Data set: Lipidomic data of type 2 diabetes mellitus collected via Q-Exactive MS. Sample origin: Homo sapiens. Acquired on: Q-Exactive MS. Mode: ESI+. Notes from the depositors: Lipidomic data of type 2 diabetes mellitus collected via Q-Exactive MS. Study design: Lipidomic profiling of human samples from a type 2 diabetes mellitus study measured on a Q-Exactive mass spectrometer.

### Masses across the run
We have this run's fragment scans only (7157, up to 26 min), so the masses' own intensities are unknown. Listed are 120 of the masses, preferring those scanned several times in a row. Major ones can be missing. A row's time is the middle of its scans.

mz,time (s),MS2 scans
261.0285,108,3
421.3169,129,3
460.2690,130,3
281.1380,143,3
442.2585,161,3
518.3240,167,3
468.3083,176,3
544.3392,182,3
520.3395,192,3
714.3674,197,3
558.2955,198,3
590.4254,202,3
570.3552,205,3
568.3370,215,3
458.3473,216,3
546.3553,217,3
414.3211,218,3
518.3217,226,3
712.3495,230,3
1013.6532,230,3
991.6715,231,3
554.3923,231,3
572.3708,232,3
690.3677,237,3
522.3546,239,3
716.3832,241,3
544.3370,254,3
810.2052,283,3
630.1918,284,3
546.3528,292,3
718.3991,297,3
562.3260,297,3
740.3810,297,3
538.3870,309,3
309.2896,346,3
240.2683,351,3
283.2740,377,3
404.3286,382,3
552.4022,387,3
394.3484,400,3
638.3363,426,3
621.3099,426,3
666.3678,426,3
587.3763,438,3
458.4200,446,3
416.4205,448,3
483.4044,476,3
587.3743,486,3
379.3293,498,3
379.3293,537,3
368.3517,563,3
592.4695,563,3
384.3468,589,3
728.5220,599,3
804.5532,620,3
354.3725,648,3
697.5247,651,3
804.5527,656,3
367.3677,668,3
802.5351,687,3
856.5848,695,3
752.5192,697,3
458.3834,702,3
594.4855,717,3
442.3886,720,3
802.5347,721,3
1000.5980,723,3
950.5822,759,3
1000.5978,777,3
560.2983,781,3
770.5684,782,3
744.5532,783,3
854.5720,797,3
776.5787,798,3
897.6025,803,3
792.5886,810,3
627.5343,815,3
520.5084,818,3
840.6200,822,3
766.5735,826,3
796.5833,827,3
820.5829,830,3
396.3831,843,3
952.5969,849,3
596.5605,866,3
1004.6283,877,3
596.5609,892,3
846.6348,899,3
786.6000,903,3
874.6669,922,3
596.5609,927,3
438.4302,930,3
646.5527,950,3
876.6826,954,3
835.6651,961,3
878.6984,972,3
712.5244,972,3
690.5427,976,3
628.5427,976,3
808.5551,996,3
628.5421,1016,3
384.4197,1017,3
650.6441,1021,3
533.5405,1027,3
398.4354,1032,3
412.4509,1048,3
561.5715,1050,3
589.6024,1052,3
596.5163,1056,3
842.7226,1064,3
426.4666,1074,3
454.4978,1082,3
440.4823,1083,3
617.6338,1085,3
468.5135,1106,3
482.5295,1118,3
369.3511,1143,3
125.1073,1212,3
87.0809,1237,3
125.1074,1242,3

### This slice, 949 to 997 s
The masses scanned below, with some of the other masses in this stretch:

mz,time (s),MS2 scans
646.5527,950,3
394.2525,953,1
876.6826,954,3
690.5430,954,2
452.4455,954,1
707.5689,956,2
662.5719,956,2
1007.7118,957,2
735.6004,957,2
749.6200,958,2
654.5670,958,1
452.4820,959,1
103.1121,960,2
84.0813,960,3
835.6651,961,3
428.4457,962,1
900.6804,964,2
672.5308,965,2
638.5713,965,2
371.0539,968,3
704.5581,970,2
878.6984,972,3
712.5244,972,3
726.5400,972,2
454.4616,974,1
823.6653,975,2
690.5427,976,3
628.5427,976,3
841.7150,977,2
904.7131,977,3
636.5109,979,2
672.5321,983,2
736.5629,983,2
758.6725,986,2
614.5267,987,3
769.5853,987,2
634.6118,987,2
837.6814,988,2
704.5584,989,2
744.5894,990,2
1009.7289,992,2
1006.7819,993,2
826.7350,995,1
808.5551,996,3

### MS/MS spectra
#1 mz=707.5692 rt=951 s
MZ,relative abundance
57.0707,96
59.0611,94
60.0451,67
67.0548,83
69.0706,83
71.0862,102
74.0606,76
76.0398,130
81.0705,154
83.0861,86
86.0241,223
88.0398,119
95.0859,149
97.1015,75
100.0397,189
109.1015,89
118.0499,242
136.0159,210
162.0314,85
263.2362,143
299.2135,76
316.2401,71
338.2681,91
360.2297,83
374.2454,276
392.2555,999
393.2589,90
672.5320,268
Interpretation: Low-mass fragments fit 118.0499 C4H8NO3+, 100.0397 C4H6NO2+, 95.0859 C7H11+, 86.0241 C3H4NO2+, 81.0705 C6H9+. Formula candidates: C40H75N4O6+ 0.10.

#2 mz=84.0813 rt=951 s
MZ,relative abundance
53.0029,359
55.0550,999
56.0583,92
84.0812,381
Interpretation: Tentative composition C5H10N+. Confidence 0.85.

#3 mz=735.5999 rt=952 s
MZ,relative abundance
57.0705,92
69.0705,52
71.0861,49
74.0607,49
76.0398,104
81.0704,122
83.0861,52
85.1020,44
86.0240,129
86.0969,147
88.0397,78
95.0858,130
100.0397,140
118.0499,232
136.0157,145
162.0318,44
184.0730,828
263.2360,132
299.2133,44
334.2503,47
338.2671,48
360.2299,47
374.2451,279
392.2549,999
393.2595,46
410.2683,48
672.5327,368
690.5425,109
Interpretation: Low-mass fragments fit 118.0499 C4H8NO3+, 100.0397 C4H6NO2+, 95.0858 C7H11+, 86.0969 C5H12N+, 86.0240 C3H4NO2+.

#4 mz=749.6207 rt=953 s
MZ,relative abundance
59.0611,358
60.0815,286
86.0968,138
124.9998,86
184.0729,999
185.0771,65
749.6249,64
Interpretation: Tentative composition C42H87NO7P+. What was isolated is the M+1 isotope of that ion. Confidence 0.52.

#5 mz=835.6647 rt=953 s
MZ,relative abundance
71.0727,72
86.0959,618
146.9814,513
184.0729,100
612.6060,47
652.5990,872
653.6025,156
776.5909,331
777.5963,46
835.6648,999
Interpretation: The ion is C47H93N2NaO6P+.

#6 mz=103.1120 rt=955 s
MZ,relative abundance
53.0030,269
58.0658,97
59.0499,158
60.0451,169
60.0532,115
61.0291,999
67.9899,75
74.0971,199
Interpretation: Low-mass fragments fit 74.0971 C4H12N+, 58.0658 C3H8N+.

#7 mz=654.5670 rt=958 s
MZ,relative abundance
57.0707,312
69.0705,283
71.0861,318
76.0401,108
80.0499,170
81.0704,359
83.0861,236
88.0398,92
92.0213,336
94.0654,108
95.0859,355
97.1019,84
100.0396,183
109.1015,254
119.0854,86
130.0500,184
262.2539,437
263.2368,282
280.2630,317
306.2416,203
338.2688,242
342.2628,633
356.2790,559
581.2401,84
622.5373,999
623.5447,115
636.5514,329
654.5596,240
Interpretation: Tentative composition C39H76NO6+. Confidence 0.74.

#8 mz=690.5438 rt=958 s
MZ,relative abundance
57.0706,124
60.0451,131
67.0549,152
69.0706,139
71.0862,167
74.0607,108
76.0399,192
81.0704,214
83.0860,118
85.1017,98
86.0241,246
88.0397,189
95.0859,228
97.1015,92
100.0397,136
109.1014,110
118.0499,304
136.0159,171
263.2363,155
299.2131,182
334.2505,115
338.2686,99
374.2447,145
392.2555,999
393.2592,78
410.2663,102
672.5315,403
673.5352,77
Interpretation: Low-mass fragments fit 118.0499 C4H8NO3+, 95.0859 C7H11+, 86.0241 C3H4NO2+, 81.0704 C6H9+, 76.0399 C2H6NO2+.

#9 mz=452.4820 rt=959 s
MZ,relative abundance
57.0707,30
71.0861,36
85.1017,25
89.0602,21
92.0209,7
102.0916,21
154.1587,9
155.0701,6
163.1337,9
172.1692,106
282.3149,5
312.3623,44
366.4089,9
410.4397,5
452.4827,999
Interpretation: Tentative composition C30H62NO+. Confidence 0.65.

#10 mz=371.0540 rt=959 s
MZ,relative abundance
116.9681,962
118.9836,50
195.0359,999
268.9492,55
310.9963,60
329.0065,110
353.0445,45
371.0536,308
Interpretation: Likely metal adduct ion. Confidence 0.78.

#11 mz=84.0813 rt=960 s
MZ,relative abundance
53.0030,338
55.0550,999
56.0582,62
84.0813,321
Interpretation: Tentative composition C5H10N+. Confidence 0.85.

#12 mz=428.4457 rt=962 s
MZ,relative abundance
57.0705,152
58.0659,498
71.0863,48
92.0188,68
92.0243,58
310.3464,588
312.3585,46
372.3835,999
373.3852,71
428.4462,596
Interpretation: The ion is C27H58NO2+. Confidence 0.98.

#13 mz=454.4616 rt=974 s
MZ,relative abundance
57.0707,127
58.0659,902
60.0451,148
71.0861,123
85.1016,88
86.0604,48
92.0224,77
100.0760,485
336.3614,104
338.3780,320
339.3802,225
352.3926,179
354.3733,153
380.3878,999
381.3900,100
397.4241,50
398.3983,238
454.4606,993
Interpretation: The ion is C29H60NO2+. Confidence 0.92.

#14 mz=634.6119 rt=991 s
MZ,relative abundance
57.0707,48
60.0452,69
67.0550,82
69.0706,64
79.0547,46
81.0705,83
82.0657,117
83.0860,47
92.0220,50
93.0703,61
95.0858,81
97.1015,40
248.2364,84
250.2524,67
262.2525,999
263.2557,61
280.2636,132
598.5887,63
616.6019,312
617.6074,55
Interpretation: The ion is C41H80NO3+.

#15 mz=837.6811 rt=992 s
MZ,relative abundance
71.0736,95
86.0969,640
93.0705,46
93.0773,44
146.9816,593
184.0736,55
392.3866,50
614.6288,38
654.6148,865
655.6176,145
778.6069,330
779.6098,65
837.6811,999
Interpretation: The ion is C47H95N2NaO6P+.

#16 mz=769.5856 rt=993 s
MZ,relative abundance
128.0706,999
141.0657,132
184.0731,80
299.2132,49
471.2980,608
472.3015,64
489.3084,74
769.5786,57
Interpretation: Low-mass fragments fit 141.0657 C6H9N2O2+, 128.0706 C6H10NO2+.

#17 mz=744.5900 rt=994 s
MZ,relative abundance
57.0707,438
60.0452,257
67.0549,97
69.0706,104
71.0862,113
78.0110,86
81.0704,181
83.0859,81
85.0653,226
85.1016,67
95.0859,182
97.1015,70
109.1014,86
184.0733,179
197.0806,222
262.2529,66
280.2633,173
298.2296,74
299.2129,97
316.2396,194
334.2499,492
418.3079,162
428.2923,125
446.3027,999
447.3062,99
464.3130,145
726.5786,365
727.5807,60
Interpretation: Tentative composition C42H83NO7P+. This spectrum alone may not be enough to confirm it. Confidence 0.66.

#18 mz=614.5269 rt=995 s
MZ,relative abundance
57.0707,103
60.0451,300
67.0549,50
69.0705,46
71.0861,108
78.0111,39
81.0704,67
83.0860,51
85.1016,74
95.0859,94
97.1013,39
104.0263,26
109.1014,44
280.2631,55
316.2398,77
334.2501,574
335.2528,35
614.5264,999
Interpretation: Low-mass fragments fit 95.0859 C7H11+, 85.1016 C6H13+, 83.0860 C6H11+, 81.0704 C6H9+, 71.0861 C5H11+.

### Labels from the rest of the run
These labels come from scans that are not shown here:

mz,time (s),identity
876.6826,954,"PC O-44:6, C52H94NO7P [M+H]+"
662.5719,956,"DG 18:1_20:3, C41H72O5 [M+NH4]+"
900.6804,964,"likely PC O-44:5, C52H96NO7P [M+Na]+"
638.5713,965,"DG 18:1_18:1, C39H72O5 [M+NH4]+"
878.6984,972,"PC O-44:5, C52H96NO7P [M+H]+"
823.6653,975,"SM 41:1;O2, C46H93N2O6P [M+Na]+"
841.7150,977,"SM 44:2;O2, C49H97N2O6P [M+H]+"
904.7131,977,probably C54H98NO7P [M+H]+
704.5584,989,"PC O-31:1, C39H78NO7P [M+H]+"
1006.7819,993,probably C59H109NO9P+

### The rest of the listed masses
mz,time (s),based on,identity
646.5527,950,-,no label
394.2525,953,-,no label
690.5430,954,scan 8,no label
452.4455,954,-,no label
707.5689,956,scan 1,no label
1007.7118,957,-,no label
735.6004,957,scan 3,no label
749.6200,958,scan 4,perhaps an isotope peak of C42H87NO7P+
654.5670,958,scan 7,tentatively C39H76NO6+
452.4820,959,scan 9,tentatively C30H62NO+
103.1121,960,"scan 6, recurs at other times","no label (perhaps background, or a peak's tail)"
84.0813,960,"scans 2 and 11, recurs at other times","tentatively C5H10N+ (perhaps background, or a peak's tail)"
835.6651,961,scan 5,probably C47H93N2NaO6P+
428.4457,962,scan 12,C27H58NO2+
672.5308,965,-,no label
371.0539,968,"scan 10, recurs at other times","probably a metal adduct ion (perhaps background, or a peak's tail)"
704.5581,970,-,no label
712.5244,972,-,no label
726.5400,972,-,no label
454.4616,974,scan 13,C29H60NO2+
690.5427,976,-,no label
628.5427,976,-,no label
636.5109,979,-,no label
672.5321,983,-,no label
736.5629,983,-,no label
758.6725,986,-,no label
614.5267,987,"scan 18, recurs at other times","no label (perhaps background, or a peak's tail)"
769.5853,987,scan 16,no label
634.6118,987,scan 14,probably C41H80NO3+
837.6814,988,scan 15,probably C47H95N2NaO6P+
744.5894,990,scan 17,tentatively C42H83NO7P+
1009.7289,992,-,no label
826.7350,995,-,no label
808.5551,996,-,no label